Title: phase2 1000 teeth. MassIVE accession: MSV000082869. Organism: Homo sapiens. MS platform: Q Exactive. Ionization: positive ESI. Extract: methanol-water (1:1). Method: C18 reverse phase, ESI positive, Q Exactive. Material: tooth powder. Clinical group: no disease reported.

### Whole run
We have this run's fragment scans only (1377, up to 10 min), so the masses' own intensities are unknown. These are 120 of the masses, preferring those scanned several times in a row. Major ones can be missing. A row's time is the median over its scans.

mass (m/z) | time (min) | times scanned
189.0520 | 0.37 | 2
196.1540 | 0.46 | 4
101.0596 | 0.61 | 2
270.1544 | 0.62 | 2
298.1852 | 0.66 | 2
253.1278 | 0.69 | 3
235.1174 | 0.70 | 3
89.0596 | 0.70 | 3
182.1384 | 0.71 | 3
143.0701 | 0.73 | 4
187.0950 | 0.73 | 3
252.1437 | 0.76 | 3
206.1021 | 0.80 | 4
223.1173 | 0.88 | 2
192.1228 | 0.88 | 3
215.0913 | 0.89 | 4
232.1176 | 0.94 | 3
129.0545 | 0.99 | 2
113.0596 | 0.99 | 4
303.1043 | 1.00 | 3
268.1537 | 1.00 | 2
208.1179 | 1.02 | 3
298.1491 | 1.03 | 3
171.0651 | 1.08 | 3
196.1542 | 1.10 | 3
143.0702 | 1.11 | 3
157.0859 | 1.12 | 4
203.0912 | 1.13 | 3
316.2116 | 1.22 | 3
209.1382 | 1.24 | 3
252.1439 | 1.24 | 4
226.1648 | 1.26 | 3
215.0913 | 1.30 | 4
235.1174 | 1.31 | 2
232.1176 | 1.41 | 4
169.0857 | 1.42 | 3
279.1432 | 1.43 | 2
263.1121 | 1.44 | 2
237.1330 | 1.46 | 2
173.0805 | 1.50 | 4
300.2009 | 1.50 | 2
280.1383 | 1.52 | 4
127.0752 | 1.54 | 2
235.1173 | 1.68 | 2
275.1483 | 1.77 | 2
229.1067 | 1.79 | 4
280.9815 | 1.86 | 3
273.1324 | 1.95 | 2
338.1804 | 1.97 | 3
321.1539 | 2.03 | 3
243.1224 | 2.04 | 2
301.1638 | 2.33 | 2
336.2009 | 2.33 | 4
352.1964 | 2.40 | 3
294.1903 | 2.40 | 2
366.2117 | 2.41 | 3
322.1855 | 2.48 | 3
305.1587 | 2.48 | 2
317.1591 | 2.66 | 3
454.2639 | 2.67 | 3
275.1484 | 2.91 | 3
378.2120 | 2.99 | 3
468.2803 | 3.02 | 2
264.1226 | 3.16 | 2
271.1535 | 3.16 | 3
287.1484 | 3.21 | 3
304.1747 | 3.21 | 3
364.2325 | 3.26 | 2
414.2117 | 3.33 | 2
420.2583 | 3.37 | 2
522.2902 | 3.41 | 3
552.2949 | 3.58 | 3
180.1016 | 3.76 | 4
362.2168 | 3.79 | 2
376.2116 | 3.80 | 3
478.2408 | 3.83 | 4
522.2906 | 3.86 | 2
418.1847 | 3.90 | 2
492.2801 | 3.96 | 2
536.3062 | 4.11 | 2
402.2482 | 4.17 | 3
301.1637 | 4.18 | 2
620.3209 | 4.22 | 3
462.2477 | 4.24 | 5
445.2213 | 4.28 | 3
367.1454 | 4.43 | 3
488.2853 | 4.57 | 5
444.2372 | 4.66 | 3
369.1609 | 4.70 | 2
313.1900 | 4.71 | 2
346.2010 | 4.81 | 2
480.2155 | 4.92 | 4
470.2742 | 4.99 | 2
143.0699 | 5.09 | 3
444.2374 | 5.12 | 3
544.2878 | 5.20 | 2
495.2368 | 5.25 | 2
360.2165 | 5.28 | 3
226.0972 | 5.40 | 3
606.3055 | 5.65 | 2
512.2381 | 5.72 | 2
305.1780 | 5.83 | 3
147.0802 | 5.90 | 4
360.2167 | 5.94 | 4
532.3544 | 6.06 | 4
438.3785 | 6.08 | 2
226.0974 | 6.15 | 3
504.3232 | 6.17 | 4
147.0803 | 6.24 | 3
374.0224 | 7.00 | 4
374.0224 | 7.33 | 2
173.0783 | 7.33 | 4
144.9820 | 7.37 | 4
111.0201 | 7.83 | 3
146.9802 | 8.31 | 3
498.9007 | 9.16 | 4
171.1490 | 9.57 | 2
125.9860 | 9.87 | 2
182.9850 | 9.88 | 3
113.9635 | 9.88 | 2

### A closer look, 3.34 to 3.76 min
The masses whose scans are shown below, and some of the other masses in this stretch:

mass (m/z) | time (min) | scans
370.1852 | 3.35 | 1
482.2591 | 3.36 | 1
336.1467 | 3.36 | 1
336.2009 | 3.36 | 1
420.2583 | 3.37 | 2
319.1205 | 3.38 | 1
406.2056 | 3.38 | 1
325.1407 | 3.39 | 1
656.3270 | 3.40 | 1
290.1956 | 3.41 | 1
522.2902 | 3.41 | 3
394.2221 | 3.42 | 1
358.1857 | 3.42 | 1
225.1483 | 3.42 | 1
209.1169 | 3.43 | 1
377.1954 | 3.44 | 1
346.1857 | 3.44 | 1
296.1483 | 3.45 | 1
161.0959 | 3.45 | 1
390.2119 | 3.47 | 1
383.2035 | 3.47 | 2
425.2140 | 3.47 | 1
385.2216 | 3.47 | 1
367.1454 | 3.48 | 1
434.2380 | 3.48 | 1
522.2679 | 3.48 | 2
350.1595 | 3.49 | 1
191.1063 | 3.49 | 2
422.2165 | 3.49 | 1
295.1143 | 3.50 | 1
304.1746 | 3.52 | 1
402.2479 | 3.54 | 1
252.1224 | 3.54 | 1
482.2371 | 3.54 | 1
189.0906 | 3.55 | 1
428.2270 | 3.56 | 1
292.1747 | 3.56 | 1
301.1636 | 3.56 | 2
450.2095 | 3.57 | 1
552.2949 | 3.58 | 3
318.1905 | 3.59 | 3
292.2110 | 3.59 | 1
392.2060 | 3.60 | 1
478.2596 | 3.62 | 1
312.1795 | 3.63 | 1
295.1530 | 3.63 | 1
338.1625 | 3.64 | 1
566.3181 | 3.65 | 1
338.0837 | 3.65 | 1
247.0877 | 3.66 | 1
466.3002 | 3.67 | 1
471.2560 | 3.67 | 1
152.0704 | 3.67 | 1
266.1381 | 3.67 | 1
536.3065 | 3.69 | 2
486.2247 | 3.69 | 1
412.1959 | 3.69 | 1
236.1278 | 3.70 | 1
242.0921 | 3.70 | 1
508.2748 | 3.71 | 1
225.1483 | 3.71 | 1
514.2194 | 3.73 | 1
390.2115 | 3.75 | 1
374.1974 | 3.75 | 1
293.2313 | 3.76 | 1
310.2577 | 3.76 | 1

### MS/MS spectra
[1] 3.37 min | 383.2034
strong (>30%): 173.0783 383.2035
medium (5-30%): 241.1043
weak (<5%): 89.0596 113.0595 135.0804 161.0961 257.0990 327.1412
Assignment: Ion C18H32NaO7+, likely [M+Na]+ of C18H32O7; structure open.
Annotated peaks:
- 113.0595 = C6H9O2+
- 173.0783 = C6H14NaO4+
- 241.1043 = C10H18NaO5+ loss of C8H14O2
- 257.0990 = C10H18NaO6+ loss of C8H14O
- 383.2035 = precursor

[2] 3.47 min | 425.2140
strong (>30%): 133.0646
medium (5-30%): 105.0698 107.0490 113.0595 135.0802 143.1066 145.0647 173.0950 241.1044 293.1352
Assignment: Ion C20H34NaO8+, likely [M+Na]+ of C20H34O8; structure open. Another ion of the same compound would help confirm this.
Annotated peaks:
- 105.0698 = C8H9+
- 107.0490 = C7H7O+
- 113.0595 = C6H9O2+
- 133.0646 = C9H9O+
- 135.0802 = C9H11O+
- 143.1066 = C8H15O2+
- 145.0647 = C10H9O+
- 173.0950 = C12H13O+
- 241.1044 = C10H18NaO5+ loss of C10H16O3
- 293.1352 = C14H22NaO5+ loss of C6H12O3

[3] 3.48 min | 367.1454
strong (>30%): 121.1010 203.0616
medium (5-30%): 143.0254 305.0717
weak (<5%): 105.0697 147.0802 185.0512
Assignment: Low-mass fragments fit 121.1010 C9H13+. Candidate ion formulas, none certain: C21H20FN2O3+, score 0.36. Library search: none.

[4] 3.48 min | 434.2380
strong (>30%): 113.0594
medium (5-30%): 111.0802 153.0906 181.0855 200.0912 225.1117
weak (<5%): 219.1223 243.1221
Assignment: Ion C20H36NO9+, likely [M+NH4]+ of C20H32O9; structure open.
Annotated peaks:
- 111.0802 = C7H11O+
- 113.0594 = C6H9O2+
- 153.0906 = C9H13O2+
- 181.0855 = C10H13O3+
- 200.0912 = C9H14NO4+
- 225.1117 = C12H17O4+

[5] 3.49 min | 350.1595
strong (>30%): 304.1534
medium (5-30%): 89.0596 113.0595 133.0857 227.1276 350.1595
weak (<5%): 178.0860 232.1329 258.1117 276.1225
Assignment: Ion C18H24NO6+, likely [M+H]+ of C18H23NO6; structure open.
Annotated peaks:
- 89.0596 = C4H9O2+
- 113.0595 = C6H9O2+
- 133.0857 = C6H13O3+
- 178.0860 = C10H12NO2+ loss of C8H12O4
- 227.1276 = C12H19O4+ loss of C6H5NO2
- 232.1329 = C14H18NO2+ loss of C4H6O4
- 258.1117 = C15H16NO3+ loss of C3H8O3
- 276.1225 = C15H18NO4+ loss of C3H6O2
- 304.1534 = C17H22NO4+ loss of CH2O2
- 350.1595 = precursor

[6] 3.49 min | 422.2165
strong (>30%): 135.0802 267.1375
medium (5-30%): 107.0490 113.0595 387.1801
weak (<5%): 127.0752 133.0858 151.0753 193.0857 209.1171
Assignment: Best ion formula, uncertain: C22H32NO7+.
Annotated peaks:
- 107.0490 = C7H7O+
- 113.0595 = C6H9O2+
- 135.0802 = C9H11O+
- 387.1801 = C22H27O6+ loss of H2O + NH3

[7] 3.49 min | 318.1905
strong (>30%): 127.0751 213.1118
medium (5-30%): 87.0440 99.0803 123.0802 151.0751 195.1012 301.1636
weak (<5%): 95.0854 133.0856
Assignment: The ion is C15H28NO6+.
Annotated peaks:
- 87.0440 = C4H7O2+
- 95.0854 = C7H11+
- 99.0803 = C6H11O+
- 123.0802 = C8H11O+ loss of C7H17NO5
- 127.0751 = C7H11O2+ loss of C8H17NO4
- 151.0751 = C9H11O2+
- 213.1118 = C11H17O4+ loss of C4H11NO2
- 301.1636 = C15H25O6+ loss of NH3

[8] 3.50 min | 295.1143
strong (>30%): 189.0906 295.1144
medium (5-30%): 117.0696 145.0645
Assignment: Best ion formula, uncertain: C13H20NaO6+. Another ion of the same compound would help confirm this.
Annotated peaks:
- 117.0696 = C9H9+
- 145.0645 = C10H9O+
- 189.0906 = C12H13O2+
- 295.1144 = precursor

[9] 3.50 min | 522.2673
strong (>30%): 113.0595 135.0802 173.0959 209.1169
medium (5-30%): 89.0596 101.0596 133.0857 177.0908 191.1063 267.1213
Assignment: Best ion formula, uncertain: C27H40NO9+.
Annotated peaks:
- 89.0596 = C4H9O2+
- 101.0596 = C5H9O2+
- 113.0595 = C6H9O2+
- 133.0857 = C6H13O3+
- 135.0802 = C9H11O+
- 173.0959 = C12H13O+
- 177.0908 = C11H13O2+
- 191.1063 = C12H15O2+
- 209.1169 = C12H17O3+
- 267.1213 = C14H19O5+

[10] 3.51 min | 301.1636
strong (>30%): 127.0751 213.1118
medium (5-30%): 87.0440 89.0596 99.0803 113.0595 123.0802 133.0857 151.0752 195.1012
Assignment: Best ion formula, uncertain: C15H25O6+. Another ion of the same compound would help confirm this.
Annotated peaks:
- 87.0440 = C4H7O2+
- 89.0596 = C4H9O2+
- 99.0803 = C6H11O+
- 113.0595 = C6H9O2+ loss of C9H16O4
- 123.0802 = C8H11O+ loss of C7H14O5
- 127.0751 = C7H11O2+ loss of C8H14O4
- 133.0857 = C6H13O3+ loss of C9H12O3
- 151.0752 = C9H11O2+ loss of C6H14O4
- 195.1012 = C11H15O3+ loss of C4H10O3
- 213.1118 = C11H17O4+ loss of C4H8O2

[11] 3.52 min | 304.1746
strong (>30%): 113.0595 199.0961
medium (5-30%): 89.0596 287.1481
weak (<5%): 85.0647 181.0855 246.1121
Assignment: Best ion formula, uncertain: C14H26NO6+.
Annotated peaks:
- 89.0596 = C4H9O2+
- 113.0595 = C6H9O2+ loss of C8H17NO4
- 199.0961 = C10H15O4+ loss of C4H11NO2
- 287.1481 = C14H23O6+ loss of NH3

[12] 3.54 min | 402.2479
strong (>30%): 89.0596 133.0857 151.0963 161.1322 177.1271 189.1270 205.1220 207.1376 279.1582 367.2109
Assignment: Best ion formula, uncertain: C20H36NO7+.
Annotated peaks:
- 89.0596 = C4H9O2+
- 133.0857 = C6H13O3+
- 151.0963 = C6H15O4+
- 161.1322 = C12H17+
- 177.1271 = C12H17O+
- 189.1270 = C13H17O+
- 205.1220 = C13H17O2+
- 207.1376 = C13H19O2+ loss of C7H17NO5
- 367.2109 = C20H31O6+ loss of H2O + NH3

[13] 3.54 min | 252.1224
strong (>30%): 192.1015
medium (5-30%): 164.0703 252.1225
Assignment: Ion C13H18NO4+, likely [M+H]+ of C13H17NO4; structure open.
Annotated peaks:
- 164.0703 = C9H10NO2+ loss of C4H8O2
- 192.1015 = C11H14NO2+ loss of C2H4O2
- 252.1225 = precursor

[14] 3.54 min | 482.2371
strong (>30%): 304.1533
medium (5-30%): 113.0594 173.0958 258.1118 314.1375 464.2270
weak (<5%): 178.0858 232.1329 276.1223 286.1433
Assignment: Low-mass fragments fit 113.0594 C6H9O2+. Formula: undetermined. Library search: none.

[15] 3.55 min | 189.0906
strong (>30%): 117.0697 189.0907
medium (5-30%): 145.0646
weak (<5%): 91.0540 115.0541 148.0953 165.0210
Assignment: The ion is C12H13O2+.
Annotated peaks:
- 115.0541 = C9H7+ loss of C3H6O2
- 117.0697 = C9H9+ loss of C3H4O2
- 145.0646 = C10H9O+ loss of C2H4O
- 189.0907 = precursor

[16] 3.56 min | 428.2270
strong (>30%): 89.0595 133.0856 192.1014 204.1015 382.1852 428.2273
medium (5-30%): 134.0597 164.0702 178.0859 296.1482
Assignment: Losses from the precursor: C2H6O to 382.1852. Candidate ion formulas, none certain: C21H34NO8+, score 0.84. Assuming C21H34NO8+: peaks explained: 382.1852 C19H28NO7+, 296.1482 C15H22NO5+, 204.1015 C12H14NO2+, 192.1014 C11H14NO2+, 178.0859 C10H12NO2+, 164.0702 C9H10NO2+, 133.0856 C6H13O3+, 89.0595 C4H9O2+. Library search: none.

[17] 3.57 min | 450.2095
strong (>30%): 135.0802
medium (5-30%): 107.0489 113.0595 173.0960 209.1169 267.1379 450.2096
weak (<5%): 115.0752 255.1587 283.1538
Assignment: Low-mass fragments fit 135.0802 C9H11O+, 113.0595 C6H9O2+, 107.0489 C7H7O+. Candidate ion formulas, none certain: C21H33NNaO8+, score 0.27. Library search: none.

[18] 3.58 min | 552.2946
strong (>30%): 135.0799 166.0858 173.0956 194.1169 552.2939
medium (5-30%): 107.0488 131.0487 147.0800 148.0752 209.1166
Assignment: Best ion formula, uncertain: C32H42NO7+.
Chance of each structure for C32H41NO7 [M+H]+:
- CCN(CC)c1ccc(C(=O)OCC(O)COc2ccc(C(C)(C)c3ccc(OCC(O)CO)cc3)cc2)cc1 (in silico): 12%
- other: 88%
Annotated peaks:
- 107.0488 = C7H7O+
- 131.0487 = C9H7O+
- 135.0799 = C9H11O+
- 147.0800 = C10H11O+
- 148.0752 = C9H10NO+
- 166.0858 = C9H12NO2+
- 173.0956 = C12H13O+
- 194.1169 = C11H16NO2+
- 209.1166 = C12H17O3+
- 552.2939 = precursor

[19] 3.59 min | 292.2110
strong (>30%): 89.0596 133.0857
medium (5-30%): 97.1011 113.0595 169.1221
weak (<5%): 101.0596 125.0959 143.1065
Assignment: Best ion formula, uncertain: C14H30NO5+.
Annotated peaks:
- 89.0596 = C4H9O2+
- 97.1011 = C7H13+ loss of C7H17NO5
- 113.0595 = C6H9O2+
- 133.0857 = C6H13O3+ loss of C8H17NO2

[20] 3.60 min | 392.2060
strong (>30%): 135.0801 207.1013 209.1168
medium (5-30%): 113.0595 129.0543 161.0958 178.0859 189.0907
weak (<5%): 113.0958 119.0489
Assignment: Ion C21H30NO6+, likely [M+NH4]+ of C21H26O6; structure open.
Annotated peaks:
- 113.0595 = C6H9O2+
- 113.0958 = C7H13O+
- 119.0489 = C8H7O+
- 129.0543 = C6H9O3+
- 135.0801 = C9H11O+
- 161.0958 = C11H13O+
- 178.0859 = C10H12NO2+
- 189.0907 = C12H13O2+
- 207.1013 = C12H15O3+ loss of C9H15NO3
- 209.1168 = C12H17O3+ loss of C9H13NO3

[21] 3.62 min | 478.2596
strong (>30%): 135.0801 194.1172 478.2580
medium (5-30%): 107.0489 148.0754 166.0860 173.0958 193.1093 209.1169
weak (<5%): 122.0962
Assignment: Low-mass fragments fit 135.0801 C9H11O+, 107.0489 C7H7O+. Candidate ion formulas, none certain: C29H36NO5+, score 0.20. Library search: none.

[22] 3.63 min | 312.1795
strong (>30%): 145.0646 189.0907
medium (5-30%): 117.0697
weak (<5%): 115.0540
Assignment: Low-mass fragments fit 117.0697 C9H9+. Candidate ion formulas, none certain: C16H26NO5+, score 0.38. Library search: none.

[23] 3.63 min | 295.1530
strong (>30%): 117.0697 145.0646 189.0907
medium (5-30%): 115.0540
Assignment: Best ion formula, uncertain: C16H23O5+.
Annotated peaks:
- 115.0540 = C9H7+ loss of C7H16O5
- 117.0697 = C9H9+ loss of C7H14O5
- 145.0646 = C10H9O+ loss of C6H14O4
- 189.0907 = C12H13O2+ loss of C4H10O3

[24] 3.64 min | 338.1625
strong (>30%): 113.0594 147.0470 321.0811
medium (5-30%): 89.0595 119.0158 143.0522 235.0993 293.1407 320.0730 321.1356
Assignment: Ion C14H28NO6S+, likely [M+NH4]+ of C14H24O6S; structure open.
Annotated peaks:
- 89.0595 = C4H9O2+
- 113.0594 = C6H9O2+
- 119.0158 = C4H7O2S+
- 143.0522 = C7H11OS+ loss of C7H17NO5
- 147.0470 = C6H11O2S+ loss of C8H17NO4
- 235.0993 = C10H19O4S+ loss of C4H9NO2
- 293.1407 = C13H25O5S+ loss of CH3NO
- 321.1356 = C14H25O6S+ loss of NH3

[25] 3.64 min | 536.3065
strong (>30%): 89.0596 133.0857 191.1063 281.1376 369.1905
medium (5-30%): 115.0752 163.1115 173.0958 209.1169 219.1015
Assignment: Low-mass fragments fit 163.1115 C11H15O+, 133.0857 C6H13O3+, 115.0752 C6H11O2+, 89.0596 C4H9O2+. Often a marker: 133.0857 (polyethylene glycol unit), 89.0596 (polyethylene glycol unit); isomers are possible. Formula: undetermined. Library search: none.

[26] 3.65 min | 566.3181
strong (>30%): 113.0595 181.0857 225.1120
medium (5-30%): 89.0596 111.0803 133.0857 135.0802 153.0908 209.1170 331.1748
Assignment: Low-mass fragments fit 135.0802 C9H11O+, 133.0857 C6H13O3+, 113.0595 C6H9O2+, 111.0803 C7H11O+, 89.0596 C4H9O2+. Candidate ion formulas, none certain: C26H48NO12+, score 0.10. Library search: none.

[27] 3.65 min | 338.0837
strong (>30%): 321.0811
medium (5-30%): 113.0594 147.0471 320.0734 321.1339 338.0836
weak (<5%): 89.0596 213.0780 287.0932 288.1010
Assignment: Best ion formula, uncertain: C19H16NO3S+.
Annotated peaks:
- 113.0594 = C6H9O2+
- 288.1010 = C19H14NO2+ loss of H2OS
- 320.0734 = C19H14NO2S+ loss of H2O
- 321.0811 = C19H15NO2S+•
- 338.0836 = precursor

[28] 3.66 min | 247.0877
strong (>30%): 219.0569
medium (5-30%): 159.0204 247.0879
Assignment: Tentatively ethyl diphenylphosphinate, CCOP(=O)(c1ccccc1)c1ccccc1 (C14H15O2P, [M+H]+).
Chance of each structure for C14H15O2P [M+H]+:
- ethyl diphenylphosphinate, CCOP(=O)(c1ccccc1)c1ccccc1: 54%
- other: 46%
Annotated peaks:
- 219.0569 = C12H12O2P+ loss of C2H4
- 247.0879 = precursor

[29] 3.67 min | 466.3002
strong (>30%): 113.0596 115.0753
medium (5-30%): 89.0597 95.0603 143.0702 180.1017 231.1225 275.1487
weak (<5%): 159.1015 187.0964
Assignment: Best ion formula, uncertain: C22H44NO9+.
Annotated peaks:
- 89.0597 = C4H9O2+
- 113.0596 = C6H9O2+
- 115.0753 = C6H11O2+
- 143.0702 = C7H11O3+
- 159.1015 = C8H15O3+
- 180.1017 = C10H14NO2+
- 231.1225 = C11H19O5+
- 275.1487 = C13H23O6+ loss of C9H21NO3

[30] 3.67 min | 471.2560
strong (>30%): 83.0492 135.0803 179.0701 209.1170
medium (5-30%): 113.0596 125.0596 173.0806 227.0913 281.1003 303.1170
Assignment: Low-mass fragments fit 173.0806 C8H13O4+, 135.0803 C9H11O+, 125.0596 C7H9O2+, 113.0596 C6H9O2+, 83.0492 C5H7O+. Formula: undetermined. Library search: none.

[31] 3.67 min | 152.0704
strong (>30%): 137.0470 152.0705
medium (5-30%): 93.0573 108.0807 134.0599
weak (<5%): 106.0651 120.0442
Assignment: The ion is C8H10NO2+. May be an in-source fragment.
Annotated peaks:
- 108.0807 = C7H10N+ loss of CO2
- 120.0442 = C7H6NO+ loss of CH4O
- 134.0599 = C8H8NO+ loss of H2O
- 137.0470 = C7H7NO2+•
- 152.0705 = precursor

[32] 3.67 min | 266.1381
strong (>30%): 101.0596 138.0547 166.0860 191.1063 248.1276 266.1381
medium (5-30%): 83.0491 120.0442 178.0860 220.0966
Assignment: The ion is C14H20NO4+. Class: Benzene and substituted derivatives.
Annotated peaks:
- 83.0491 = C5H7O+ loss of C9H13NO3
- 101.0596 = C5H9O2+ loss of C9H11NO2
- 120.0442 = C7H6NO+ loss of C7H14O3
- 138.0547 = C7H8NO2+ loss of C7H12O2
- 166.0860 = C9H12NO2+ loss of C5H8O2
- 178.0860 = C10H12NO2+ loss of C4H8O2
- 191.1063 = C12H15O2+ loss of C2H5NO2
- 220.0966 = C12H14NO3+ loss of C2H6O
- 248.1276 = C14H18NO3+ loss of H2O
- 266.1381 = precursor

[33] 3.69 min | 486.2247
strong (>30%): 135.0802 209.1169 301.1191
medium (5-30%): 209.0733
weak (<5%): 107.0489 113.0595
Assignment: Best ion formula, uncertain: C24H37ClNO7+.
Annotated peaks:
- 135.0802 = C9H11O+
- 209.0733 = C12H14ClO+
- 209.1169 = C12H17O3+
- 301.1191 = C15H22ClO4+ loss of C9H15NO3

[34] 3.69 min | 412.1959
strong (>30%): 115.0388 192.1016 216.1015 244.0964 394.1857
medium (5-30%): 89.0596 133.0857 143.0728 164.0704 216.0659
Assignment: Losses from the precursor: H2O to 394.1857. Low-mass fragments fit 133.0857 C6H13O3+, 115.0388 C5H7O3+, 89.0596 C4H9O2+. Often a marker: 89.0596 (polyethylene glycol unit); isomers are possible. Formula: undetermined. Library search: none.

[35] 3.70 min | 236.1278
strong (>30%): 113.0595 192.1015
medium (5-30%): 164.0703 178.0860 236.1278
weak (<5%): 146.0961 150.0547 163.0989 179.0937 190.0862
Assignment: Ion C13H18NO3+, likely [M+H]+ of C13H17NO3; structure open.
Chance of each structure for C13H17NO3 [M+H]+:
- CCOC(=O)c1ccc(N(C)CC(C)=O)cc1 (in silico): 10%
- other: 90%
Annotated peaks:
- 113.0595 = C6H9O2+ loss of C7H9NO
- 146.0961 = C10H12N+ loss of C3H6O3
- 164.0703 = C9H10NO2+ loss of C4H8O
- 178.0860 = C10H12NO2+ loss of C3H6O
- 192.1015 = C11H14NO2+ loss of C2H4O
- 236.1278 = precursor

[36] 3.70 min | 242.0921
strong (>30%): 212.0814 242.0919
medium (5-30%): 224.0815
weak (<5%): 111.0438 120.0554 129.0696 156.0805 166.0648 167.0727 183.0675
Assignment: Ion C13H12N3O2+, likely [M+H]+ of C13H11N3O2; structure open.
Chance of each structure for C13H11N3O2 [M+H]+:
- 2-(benzotriazol-2-yl)-4-(hydroxymethyl)phenol, OCc1ccc(O)c(-n2nc3ccccc3n2)c1 (in silico): 19%
- 2-(benzotriazol-2-yl)-5-(hydroxymethyl)phenol, OCc1ccc(-n2nc3ccccc3n2)c(O)c1: 3%
- other: 78%
Annotated peaks:
- 111.0438 = C6H7O2+ loss of C7H5N3
- 120.0554 = C6H6N3+ loss of C7H6O2
- 212.0814 = C12H10N3O+ loss of CH2O
- 224.0815 = C13H10N3O+ loss of H2O
- 242.0919 = precursor

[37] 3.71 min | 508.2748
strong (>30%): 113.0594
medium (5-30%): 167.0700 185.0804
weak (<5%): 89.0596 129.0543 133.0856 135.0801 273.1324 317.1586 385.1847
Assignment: Ion C23H42NO11+, likely [M+NH4]+ of C23H38O11; structure open.
Annotated peaks:
- 113.0594 = C6H9O2+
- 167.0700 = C9H11O3+
- 185.0804 = C9H13O4+
- 273.1324 = C13H21O6+
- 317.1586 = C15H25O7+ loss of C8H17NO4

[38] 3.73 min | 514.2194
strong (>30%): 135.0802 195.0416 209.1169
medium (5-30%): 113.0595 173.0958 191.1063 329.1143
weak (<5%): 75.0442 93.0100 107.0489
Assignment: Low-mass fragments fit 135.0802 C9H11O+, 113.0595 C6H9O2+. Candidate ion formulas, none certain: C24H37NO9P+, score 0.41; C29H33NNaO6+, score 0.11. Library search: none.

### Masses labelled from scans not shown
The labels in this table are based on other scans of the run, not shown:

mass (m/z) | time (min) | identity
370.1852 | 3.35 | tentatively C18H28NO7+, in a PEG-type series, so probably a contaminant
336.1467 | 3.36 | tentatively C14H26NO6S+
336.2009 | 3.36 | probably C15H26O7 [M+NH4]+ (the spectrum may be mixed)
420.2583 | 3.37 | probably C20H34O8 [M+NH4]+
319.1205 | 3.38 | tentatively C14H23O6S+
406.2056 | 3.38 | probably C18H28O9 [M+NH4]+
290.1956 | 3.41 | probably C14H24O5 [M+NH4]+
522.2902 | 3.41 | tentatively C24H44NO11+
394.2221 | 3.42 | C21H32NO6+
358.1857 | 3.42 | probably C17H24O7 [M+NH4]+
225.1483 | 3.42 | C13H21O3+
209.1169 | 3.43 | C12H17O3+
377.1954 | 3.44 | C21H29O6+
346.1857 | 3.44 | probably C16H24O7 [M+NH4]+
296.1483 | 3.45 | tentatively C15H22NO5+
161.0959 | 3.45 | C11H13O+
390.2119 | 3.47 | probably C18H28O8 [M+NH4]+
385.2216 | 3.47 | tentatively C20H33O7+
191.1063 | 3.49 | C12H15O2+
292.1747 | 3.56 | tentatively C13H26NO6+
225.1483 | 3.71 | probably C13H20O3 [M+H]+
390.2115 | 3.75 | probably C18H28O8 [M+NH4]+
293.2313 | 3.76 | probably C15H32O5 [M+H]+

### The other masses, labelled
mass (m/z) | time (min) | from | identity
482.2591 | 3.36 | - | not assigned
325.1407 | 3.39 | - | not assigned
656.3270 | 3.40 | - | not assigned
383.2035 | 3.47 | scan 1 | probably C18H32O7 [M+Na]+
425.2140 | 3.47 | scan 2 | probably C20H34O8 [M+Na]+
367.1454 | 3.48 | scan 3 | not assigned
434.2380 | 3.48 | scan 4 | probably C20H32O9 [M+NH4]+
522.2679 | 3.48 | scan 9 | tentatively C27H40NO9+
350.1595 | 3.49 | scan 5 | probably C18H23NO6 [M+H]+
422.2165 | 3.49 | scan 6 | tentatively C22H32NO7+
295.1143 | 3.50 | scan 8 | tentatively C13H20NaO6+
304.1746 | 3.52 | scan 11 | tentatively C14H26NO6+
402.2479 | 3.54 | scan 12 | tentatively C20H36NO7+
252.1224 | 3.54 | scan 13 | probably C13H17NO4 [M+H]+
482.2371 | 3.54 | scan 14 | not assigned
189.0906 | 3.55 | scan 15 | C12H13O2+
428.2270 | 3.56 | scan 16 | not assigned
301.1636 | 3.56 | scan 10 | tentatively C15H25O6+
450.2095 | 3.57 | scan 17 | not assigned
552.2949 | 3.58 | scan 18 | tentatively C32H42NO7+
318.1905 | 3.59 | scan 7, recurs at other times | C15H28NO6+ (perhaps background, or a peak's tail)
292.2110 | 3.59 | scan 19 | tentatively C14H30NO5+
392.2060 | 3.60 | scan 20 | probably C21H26O6 [M+NH4]+
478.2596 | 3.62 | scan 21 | not assigned
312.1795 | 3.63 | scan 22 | not assigned
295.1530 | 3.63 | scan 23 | tentatively C16H23O5+
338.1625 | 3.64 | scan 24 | probably C14H24O6S [M+NH4]+
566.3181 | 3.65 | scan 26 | not assigned
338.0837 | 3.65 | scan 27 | tentatively C19H16NO3S+
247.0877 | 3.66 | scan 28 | tentatively ethyl diphenylphosphinate, C14H15O2P [M+H]+, usually a lab contaminant
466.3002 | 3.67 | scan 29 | tentatively C22H44NO9+
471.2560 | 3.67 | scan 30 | not assigned
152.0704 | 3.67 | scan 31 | C8H10NO2+
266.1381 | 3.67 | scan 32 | C14H20NO4+
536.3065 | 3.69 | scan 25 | not assigned
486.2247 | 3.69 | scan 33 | tentatively C24H37ClNO7+
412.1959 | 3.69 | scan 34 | not assigned
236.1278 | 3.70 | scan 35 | probably C13H17NO3 [M+H]+
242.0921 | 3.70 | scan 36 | probably C13H11N3O2 [M+H]+
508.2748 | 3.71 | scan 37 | probably C23H38O11 [M+NH4]+
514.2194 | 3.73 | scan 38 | not assigned
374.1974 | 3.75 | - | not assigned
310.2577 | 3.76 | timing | probably [M+NH4]+ of the molecule that gives 293.2313 (C15H32O5)

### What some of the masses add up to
- At 3.76 min, 2 masses probably come from one molecule, C15H32O5: 293.2313 [M+H]+ and 310.2577 [M+NH4]+.